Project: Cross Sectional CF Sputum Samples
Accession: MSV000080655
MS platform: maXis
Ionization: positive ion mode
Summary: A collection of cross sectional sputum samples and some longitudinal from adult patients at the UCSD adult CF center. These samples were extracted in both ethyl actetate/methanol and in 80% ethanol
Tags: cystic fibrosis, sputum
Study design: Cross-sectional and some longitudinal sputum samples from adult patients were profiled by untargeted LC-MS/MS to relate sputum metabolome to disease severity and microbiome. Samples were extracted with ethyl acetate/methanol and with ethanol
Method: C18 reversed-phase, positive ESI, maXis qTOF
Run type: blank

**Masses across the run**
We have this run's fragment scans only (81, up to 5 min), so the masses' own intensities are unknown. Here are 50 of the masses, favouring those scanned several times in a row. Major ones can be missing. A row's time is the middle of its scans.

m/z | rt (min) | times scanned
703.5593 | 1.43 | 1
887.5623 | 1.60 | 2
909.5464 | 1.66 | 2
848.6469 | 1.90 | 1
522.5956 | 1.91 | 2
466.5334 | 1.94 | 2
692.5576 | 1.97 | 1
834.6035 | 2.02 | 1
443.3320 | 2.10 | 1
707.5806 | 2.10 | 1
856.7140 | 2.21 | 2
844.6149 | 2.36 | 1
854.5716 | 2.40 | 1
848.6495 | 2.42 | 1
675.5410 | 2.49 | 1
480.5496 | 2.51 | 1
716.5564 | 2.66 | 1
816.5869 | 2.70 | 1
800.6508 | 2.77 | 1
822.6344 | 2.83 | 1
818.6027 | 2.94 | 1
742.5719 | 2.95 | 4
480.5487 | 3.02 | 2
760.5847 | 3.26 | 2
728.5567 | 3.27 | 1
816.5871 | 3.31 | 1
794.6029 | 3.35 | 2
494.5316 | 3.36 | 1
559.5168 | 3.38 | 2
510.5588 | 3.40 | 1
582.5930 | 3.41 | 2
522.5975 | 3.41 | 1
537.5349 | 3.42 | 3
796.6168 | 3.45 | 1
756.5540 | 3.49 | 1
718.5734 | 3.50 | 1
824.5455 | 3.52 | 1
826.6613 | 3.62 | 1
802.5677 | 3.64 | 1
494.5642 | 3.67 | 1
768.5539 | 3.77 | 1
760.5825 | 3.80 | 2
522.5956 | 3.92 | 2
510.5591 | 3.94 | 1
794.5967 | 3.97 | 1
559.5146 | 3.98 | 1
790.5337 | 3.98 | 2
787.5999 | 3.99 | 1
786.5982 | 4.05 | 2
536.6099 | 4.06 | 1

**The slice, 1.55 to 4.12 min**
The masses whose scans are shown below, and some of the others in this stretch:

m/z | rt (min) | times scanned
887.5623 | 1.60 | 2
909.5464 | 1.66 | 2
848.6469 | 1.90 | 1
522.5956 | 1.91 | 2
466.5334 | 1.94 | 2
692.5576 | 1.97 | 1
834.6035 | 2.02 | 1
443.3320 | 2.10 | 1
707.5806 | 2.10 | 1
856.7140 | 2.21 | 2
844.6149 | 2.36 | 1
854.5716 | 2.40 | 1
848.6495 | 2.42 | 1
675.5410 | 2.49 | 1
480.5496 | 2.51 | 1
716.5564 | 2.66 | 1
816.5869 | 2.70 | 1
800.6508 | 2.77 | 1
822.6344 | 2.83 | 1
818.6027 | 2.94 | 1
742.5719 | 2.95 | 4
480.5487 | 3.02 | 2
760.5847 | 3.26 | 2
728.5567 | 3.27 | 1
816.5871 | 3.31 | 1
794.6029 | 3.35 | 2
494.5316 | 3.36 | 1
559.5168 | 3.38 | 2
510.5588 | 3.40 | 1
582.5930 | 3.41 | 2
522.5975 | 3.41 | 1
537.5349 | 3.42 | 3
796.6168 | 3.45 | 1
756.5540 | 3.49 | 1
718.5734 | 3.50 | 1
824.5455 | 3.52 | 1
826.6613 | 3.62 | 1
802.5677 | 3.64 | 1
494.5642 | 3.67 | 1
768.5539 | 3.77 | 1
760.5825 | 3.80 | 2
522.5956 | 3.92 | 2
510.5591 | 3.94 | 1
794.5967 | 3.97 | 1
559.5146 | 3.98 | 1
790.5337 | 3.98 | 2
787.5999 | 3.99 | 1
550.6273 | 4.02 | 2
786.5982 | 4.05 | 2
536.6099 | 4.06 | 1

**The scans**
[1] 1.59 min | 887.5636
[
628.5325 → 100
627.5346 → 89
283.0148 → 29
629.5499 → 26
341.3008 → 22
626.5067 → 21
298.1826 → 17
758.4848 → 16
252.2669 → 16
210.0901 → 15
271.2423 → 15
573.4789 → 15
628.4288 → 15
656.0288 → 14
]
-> Likely the lipid PI 38:4 (C47H83O13P, [M+H]+). Confidence 0.74.
Annotated peaks:
210.0901 = C11H14O4+•
271.2423 = C20H31+
283.0148 = C15H8O4P+
627.5346 = C41H71O4+
629.5499 = C41H73O4+

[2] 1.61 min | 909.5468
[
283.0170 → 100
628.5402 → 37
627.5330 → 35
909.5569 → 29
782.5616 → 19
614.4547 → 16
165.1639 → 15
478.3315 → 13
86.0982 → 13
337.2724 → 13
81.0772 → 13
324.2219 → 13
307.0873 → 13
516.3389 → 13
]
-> Comes out with scan 1, and together they fit one molecule, C47H83O13P, as [M+H]+ there and [M+Na]+ here. Without that clue: No annotation.

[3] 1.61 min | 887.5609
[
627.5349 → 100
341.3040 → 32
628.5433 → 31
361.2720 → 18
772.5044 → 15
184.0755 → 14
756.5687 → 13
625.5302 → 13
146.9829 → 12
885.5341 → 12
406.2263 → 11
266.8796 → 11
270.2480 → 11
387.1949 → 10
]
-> C47H84O13P+; most likely C47H83O13P as [M+H]+. No structure assigned. Confidence 0.74. Class: Glycerophospholipids.
Annotated peaks:
341.3040 = C21H41O3+
361.2720 = C23H37O3+
627.5349 = C41H71O4+
628.5433 = C41H72O4+•
756.5687 = C43H81O8P+•

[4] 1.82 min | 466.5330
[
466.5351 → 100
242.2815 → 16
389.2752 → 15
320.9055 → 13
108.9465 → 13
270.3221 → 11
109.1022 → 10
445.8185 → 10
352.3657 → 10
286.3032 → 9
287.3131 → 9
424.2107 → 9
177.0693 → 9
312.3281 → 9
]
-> Tentative composition C32H68N+.

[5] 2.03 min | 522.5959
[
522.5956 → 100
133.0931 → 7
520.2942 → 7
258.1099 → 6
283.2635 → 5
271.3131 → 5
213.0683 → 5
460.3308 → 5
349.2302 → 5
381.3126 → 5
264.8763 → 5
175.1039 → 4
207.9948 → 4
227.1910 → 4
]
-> Tentative composition C36H76N+.

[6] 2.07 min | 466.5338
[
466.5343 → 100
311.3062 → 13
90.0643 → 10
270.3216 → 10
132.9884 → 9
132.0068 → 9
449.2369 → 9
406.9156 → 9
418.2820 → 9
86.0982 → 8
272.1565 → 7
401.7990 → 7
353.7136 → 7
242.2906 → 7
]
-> Tentative composition C32H68N+. A better scan would help confirm this.

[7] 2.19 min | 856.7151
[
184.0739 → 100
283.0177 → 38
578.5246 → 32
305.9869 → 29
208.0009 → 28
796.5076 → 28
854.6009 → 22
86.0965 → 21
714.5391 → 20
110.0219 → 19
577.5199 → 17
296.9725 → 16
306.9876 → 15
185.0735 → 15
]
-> A weak lead: PC O-42:2, C50H98NO7P, [M+H]+.

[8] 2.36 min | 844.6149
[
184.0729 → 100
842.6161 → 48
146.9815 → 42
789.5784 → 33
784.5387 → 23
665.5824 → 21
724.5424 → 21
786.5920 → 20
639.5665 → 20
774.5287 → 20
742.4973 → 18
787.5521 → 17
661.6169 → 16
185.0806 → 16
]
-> Unassigned.

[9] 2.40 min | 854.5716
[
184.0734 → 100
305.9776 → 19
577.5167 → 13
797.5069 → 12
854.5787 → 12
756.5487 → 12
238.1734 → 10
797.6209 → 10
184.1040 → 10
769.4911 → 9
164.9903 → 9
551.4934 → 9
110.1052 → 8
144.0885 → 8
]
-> Tentative composition C48H82NNaO8P+. This ion alone may not settle the call. Confidence 0.60.
Annotated peaks:
797.5069 = C45H75NaO8P+ loss of C3H7N

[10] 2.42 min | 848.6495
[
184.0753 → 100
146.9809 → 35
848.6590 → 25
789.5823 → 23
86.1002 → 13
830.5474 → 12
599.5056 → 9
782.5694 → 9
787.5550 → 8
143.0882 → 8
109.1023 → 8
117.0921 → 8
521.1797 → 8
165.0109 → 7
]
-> A weak lead: PC O-42:6, C50H90NO7P, [M+H]+. Confidence 0.57.
Annotated peaks:
109.1023 = C8H13+
117.0921 = C6H13O2+
599.5056 = C39H67O4+
789.5823 = C47H82O7P+ loss of C3H9N
848.6590 = precursor

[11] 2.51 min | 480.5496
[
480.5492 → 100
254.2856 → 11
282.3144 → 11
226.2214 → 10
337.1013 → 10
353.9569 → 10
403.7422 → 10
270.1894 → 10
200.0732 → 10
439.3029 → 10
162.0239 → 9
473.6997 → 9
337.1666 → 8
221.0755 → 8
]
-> Tentative composition C33H70N+.

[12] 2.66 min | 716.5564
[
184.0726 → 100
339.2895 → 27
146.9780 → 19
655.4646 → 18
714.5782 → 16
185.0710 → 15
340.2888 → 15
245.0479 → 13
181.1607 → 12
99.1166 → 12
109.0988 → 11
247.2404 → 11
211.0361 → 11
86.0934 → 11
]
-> A weak lead: PC O-32:2, C40H78NO7P, [M+H]+. Confidence 0.65.
Annotated peaks:
99.1166 = C7H15+
211.0361 = C6H12O6P+
247.2404 = C18H31+
339.2895 = C21H39O3+

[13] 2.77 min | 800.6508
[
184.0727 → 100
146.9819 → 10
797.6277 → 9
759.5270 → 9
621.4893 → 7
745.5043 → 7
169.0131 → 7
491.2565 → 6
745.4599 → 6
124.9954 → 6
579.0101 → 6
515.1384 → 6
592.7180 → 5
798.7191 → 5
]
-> Likely the lipid PC O-38:2 (C46H90NO7P, [M+H]+). Confidence 0.74.
Annotated peaks:
621.4893 = C34H70O7P+

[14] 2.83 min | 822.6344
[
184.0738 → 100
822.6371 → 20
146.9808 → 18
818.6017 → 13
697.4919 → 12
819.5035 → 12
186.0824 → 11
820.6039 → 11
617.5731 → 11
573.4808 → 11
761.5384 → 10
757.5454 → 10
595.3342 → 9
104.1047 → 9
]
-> Appears at about the same time as scan 13, and together they fit one molecule, C46H90NO7P, as [M+H]+ there and [M+Na]+ here. From this scan alone: Likely the lipid PC O-40:5 (C48H88NO7P, [M+H]+). Confidence 0.74.

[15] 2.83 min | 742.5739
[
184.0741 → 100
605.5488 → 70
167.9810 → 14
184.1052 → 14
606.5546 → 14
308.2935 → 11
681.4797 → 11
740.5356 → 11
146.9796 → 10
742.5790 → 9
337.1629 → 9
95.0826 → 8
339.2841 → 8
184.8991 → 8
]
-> C42H81NO7P+; most likely C42H80NO7P as [M+H]+. No structure assigned. Confidence 0.71. Class: Glycerophospholipids.
Annotated peaks:
308.2935 = C20H38NO+
605.5488 = C39H73O4+
742.5790 = precursor

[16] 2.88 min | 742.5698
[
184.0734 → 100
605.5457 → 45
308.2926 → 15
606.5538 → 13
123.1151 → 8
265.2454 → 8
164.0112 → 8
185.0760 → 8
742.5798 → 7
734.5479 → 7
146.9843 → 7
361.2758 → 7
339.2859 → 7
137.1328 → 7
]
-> C42H81NO7P+; most likely C42H80NO7P as [M+H]+. No structure assigned. A better scan would help confirm this. Confidence 0.82.
Annotated peaks:
137.1328 = C10H17+
164.0112 = C4H7NO4P+
308.2926 = C20H38NO+
742.5798 = precursor

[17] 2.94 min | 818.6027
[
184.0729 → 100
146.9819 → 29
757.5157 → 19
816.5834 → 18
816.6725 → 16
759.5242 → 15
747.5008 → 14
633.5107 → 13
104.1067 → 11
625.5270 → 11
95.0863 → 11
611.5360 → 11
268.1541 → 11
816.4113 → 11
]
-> Not annotated.

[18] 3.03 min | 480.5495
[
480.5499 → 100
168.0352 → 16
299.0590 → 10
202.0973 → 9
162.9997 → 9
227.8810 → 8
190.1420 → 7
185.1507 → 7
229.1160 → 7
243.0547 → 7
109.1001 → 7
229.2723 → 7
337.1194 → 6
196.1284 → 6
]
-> Tentative composition C33H70N+.

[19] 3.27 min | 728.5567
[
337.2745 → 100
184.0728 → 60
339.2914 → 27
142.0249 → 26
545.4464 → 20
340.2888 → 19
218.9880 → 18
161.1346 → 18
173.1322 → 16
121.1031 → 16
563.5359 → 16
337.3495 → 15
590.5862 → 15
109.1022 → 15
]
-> Tentative composition C41H79NO7P+. Confidence 0.78. Class: Glycerophospholipids.
Annotated peaks:
109.1022 = C8H13+
173.1322 = C13H17+
337.2745 = C21H37O3+
545.4464 = C34H59NO4+•
563.5359 = C37H71O3+
590.5862 = C39H76NO2+

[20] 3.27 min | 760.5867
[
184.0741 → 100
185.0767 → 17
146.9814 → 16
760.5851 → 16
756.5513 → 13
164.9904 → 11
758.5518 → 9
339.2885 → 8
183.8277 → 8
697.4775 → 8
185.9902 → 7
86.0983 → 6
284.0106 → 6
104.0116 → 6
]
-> Likely the lipid PC 34:1 (C42H82NO8P, [M+H]+). Confidence 0.74.
Annotated peaks:
339.2885 = C21H39O3+
760.5851 = precursor

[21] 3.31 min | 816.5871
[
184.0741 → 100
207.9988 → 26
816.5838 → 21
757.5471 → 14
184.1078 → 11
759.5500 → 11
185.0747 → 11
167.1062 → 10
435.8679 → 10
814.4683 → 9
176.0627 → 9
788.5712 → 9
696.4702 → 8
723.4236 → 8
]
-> Tentative composition C46H84NNaO7P+. This ion alone may not settle the call. Confidence 0.80.
Annotated peaks:
167.1062 = C10H15O2+
207.9988 = C3H8NNaO6P+
757.5471 = C44H79NaO6P+ loss of C2H5NO
759.5500 = C43H79NNaO6P+•
816.5838 = precursor

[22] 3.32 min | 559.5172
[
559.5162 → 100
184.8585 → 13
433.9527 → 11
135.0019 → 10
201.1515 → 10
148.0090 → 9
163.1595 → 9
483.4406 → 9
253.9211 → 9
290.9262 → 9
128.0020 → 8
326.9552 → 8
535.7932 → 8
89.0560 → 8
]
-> Tentative composition C34H68N2NaO2+. This ion alone may not settle the call.

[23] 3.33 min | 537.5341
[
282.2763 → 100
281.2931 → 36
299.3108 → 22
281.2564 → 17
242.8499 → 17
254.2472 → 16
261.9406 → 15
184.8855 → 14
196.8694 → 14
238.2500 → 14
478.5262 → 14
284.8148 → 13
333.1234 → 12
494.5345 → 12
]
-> Tentative composition C34H69N2O2+. A better scan would help confirm this. Much of the strong signal is not assigned to this ion.

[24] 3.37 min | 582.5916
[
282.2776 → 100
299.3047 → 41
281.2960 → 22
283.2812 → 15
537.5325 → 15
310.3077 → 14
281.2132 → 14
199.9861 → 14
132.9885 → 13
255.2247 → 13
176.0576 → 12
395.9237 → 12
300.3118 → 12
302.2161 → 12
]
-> Tentative composition C36H76N3O2+. This ion alone may not settle the call.

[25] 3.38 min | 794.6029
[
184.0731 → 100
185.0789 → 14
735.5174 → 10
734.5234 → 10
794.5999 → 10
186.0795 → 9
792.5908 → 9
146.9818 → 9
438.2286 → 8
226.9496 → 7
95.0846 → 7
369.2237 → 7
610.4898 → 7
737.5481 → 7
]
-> C46H85NO7P+; most likely C46H84NO7P as [M+H]+. No structure assigned. Confidence 0.94. Class: Glycerophospholipids.
Annotated peaks:
95.0846 = C7H11+
369.2237 = C27H29O+
737.5481 = C43H78O7P+ loss of C3H7N
794.5999 = precursor

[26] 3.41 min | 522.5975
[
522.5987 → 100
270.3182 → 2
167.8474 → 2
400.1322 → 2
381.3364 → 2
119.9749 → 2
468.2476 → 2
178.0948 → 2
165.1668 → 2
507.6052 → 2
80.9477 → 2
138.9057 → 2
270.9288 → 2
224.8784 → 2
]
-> Tentative composition C36H76N+.

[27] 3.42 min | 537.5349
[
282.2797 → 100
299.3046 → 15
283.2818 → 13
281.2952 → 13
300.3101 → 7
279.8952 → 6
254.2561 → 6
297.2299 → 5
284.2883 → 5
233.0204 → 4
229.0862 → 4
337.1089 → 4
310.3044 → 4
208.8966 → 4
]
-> C34H69N2O2+; most likely C34H68N2O2 as [M+H]+. No structure assigned. A better scan would help confirm this. Confidence 0.72.
Structure candidates for C34H68N2O2 [M+H]+, most likely first:
N-[2-(hexadecanoylamino)ethyl]hexadecanamide, CCCCCCCCCCCCCCCC(=O)NCCNC(=O)CCCCCCCCCCCCCCC (0.22)
2-hexyl-N-[2-(2-hexyldecanoylamino)ethyl]decanamide, CCCCCCCCC(CCCCCC)C(=O)NCCNC(=O)C(CCCCCC)CCCCCCCC (0.03)
something else (0.75)
Annotated peaks:
281.2952 = C18H37N2+
282.2797 = C18H36NO+
299.3046 = C18H39N2O+

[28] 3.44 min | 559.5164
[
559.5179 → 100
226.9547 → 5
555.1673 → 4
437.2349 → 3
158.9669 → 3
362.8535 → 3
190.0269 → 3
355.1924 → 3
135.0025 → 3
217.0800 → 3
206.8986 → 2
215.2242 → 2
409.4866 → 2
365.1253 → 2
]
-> Comes out with scan 27, and the two masses fit one molecule, C34H68N2O2, as [M+H]+ there and [M+Na]+ here. So this ion is probably C34H68N2NaO2+.

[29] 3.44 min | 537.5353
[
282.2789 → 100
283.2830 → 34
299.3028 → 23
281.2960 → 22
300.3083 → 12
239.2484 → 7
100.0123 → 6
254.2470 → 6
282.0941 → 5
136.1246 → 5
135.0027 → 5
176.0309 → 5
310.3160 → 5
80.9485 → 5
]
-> C34H69N2O2+; most likely C34H68N2O2 as [M+H]+. No structure assigned. A better scan would help confirm this. Confidence 0.72.
Structure candidates for C34H68N2O2 [M+H]+, most likely first:
N-[2-(hexadecanoylamino)ethyl]hexadecanamide, CCCCCCCCCCCCCCCC(=O)NCCNC(=O)CCCCCCCCCCCCCCC (0.22)
2-hexyl-N-[2-(2-hexyldecanoylamino)ethyl]decanamide, CCCCCCCCC(CCCCCC)C(=O)NCCNC(=O)C(CCCCCC)CCCCCCCC (0.03)
something else (0.75)
Annotated peaks:
239.2484 = C15H31N2+
254.2470 = C16H32NO+
281.2960 = C18H37N2+
282.2789 = C18H36NO+

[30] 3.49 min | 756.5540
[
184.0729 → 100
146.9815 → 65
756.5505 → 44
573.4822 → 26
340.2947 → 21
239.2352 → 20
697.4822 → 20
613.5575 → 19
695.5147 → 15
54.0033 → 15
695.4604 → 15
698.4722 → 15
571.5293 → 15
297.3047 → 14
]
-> Likely the lipid PC 34:3 (C42H78NO8P, [M+H]+). Confidence 0.74.
Annotated peaks:
239.2352 = C16H31O+
571.5293 = C35H71O5+
613.5575 = C41H73O3+
697.4822 = C39H70O8P+ loss of C3H9N
698.4722 = C38H69NO8P+ loss of C4H10
756.5505 = precursor

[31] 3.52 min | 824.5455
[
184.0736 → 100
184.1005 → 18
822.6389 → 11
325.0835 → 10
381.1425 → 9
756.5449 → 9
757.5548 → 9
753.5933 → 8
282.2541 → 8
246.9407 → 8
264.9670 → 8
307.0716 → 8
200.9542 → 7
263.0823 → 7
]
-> Tentative composition C45H79NO10P+. Confidence 0.57.
Annotated peaks:
263.0823 = C14H16O3P+
307.0716 = C15H16O5P+

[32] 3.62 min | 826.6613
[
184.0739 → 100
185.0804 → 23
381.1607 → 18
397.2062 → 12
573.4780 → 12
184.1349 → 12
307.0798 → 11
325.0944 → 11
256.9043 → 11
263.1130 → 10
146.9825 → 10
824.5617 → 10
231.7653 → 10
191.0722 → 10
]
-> Unassigned.

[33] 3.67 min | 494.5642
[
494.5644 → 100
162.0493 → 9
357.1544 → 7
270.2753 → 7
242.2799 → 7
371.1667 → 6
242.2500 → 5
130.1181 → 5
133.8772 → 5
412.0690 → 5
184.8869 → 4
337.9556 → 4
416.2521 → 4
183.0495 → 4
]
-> Tentative composition C34H72N+.

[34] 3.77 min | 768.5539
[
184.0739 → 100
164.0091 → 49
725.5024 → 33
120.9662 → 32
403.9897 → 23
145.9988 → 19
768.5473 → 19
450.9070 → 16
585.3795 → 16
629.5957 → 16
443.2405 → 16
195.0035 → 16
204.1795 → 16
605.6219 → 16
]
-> Tentative composition C43H79NO8P+. The call may need more than this one scan.

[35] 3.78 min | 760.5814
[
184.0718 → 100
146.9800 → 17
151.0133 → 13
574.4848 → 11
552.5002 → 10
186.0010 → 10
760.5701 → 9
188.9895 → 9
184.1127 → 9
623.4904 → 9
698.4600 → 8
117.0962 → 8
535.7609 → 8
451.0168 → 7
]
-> Likely the lipid PC 34:1 (C42H82NO8P, [M+H]+). Confidence 0.74.
Annotated peaks:
184.1127 = C13H14N+
552.5002 = C34H66NO4+

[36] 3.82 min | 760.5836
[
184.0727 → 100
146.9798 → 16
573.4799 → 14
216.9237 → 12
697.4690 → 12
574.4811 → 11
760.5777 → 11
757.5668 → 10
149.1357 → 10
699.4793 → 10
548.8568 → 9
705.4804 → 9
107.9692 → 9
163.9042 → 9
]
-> Likely the lipid PC 34:1 (C42H82NO8P, [M+H]+). Confidence 0.74.

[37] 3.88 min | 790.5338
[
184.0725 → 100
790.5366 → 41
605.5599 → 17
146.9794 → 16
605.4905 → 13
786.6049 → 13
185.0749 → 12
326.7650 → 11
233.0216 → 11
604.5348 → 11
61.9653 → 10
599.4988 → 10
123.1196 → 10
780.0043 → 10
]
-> Tentative composition C45H77NO8P+.

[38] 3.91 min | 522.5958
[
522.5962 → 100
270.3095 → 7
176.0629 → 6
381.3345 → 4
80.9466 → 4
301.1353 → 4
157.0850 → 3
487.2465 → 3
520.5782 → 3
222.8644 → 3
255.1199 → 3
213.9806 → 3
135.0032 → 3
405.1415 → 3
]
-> Tentative composition C36H76N+.

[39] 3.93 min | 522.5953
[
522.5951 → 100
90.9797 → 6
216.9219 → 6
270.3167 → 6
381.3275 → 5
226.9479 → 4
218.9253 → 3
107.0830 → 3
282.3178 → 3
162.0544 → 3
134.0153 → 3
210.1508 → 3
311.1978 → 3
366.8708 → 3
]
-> Tentative composition C36H76N+.

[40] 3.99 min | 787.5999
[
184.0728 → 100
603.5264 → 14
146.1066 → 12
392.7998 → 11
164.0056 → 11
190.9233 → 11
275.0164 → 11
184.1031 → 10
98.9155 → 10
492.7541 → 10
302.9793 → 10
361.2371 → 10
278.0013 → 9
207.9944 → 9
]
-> Tentative composition C44H85NO8P+. The selected precursor is its M+1 isotope peak. Confidence 0.72.

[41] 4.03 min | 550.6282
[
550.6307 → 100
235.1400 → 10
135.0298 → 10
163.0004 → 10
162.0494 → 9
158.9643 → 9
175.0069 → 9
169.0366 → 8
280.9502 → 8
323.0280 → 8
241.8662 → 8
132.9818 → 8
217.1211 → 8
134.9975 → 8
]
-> Tentative composition C38H80N+.

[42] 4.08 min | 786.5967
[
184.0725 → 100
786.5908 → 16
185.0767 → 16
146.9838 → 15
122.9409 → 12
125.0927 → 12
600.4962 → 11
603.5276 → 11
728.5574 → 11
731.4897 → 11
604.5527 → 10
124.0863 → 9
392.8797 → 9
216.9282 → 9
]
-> Tentative composition C44H85NO8P+. Confidence 0.74. Class: Glycerophospholipids.
Annotated peaks:
728.5574 = C41H79NO7P+ loss of C3H6O

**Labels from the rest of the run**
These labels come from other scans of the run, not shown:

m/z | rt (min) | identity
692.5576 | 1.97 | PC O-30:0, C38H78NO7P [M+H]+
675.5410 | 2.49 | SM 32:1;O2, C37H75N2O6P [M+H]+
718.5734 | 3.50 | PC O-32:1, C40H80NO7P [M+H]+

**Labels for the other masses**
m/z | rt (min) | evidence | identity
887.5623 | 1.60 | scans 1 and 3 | likely PI 38:4, C47H83O13P [M+H]+
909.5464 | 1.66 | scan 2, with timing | probably [M+Na]+ of the molecule that gives 887.5623 (likely PI 38:4)
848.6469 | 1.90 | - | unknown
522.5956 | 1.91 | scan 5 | tentatively C36H76N+
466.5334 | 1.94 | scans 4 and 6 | tentatively C32H68N+
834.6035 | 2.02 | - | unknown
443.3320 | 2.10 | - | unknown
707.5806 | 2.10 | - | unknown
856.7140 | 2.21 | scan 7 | tentatively PC O-42:2, C50H98NO7P [M+H]+
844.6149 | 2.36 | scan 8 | unknown
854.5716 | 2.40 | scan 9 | tentatively C48H82NNaO8P+
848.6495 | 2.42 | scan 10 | tentatively PC O-42:6, C50H90NO7P [M+H]+
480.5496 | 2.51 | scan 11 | tentatively C33H70N+
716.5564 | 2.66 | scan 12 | tentatively PC O-32:2, C40H78NO7P [M+H]+
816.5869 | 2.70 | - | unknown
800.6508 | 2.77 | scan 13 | likely PC O-38:2, C46H90NO7P [M+H]+
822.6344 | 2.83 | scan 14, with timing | likely PC O-40:5, C48H88NO7P [M+H]+, though it may just be [M+Na]+ of the molecule that gives 800.6508 (likely PC O-38:2)
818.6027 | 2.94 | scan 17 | unknown
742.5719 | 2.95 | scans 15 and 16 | probably C42H80NO7P [M+H]+
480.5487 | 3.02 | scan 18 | tentatively C33H70N+
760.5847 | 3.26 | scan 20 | likely PC 34:1, C42H82NO8P [M+H]+
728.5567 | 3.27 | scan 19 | tentatively C41H79NO7P+
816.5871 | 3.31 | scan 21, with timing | probably [M+Na]+ of the molecule that gives 794.6029 (C46H84NO7P)
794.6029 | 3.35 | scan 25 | probably C46H84NO7P [M+H]+
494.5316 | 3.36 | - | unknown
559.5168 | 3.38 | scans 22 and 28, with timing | probably [M+Na]+ of the molecule that gives 537.5349 (C34H68N2O2)
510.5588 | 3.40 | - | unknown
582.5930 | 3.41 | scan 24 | tentatively C36H76N3O2+
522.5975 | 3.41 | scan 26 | tentatively C36H76N+
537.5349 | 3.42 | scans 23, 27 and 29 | probably C34H68N2O2 [M+H]+
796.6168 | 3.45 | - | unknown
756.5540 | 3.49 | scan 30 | likely PC 34:3, C42H78NO8P [M+H]+
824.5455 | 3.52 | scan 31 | tentatively C45H79NO10P+
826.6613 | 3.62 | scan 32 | unknown
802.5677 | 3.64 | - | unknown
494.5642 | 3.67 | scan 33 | tentatively C34H72N+
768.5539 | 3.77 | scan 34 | tentatively C43H79NO8P+
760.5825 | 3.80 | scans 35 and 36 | likely PC 34:1, C42H82NO8P [M+H]+
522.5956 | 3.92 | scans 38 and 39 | tentatively C36H76N+
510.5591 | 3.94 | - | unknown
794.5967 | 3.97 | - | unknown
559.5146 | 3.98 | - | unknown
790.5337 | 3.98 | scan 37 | tentatively C45H77NO8P+
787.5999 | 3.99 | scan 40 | perhaps an isotope peak of C44H85NO8P+
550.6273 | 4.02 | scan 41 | tentatively C38H80N+
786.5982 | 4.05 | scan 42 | tentatively C44H85NO8P+
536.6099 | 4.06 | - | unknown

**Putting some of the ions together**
- At 1.60 min, 2 masses probably come from one molecule, likely PI 38:4 (C47H83O13P): 887.5623 [M+H]+ and 909.5464 [M+Na]+.
- At 3.35 min, 2 masses probably come from one molecule, C46H84NO7P: 794.6029 [M+H]+ and 816.5871 [M+Na]+.
- At 3.42 min, 2 masses probably come from one molecule, C34H68N2O2: 537.5349 [M+H]+ and 559.5168 [M+Na]+.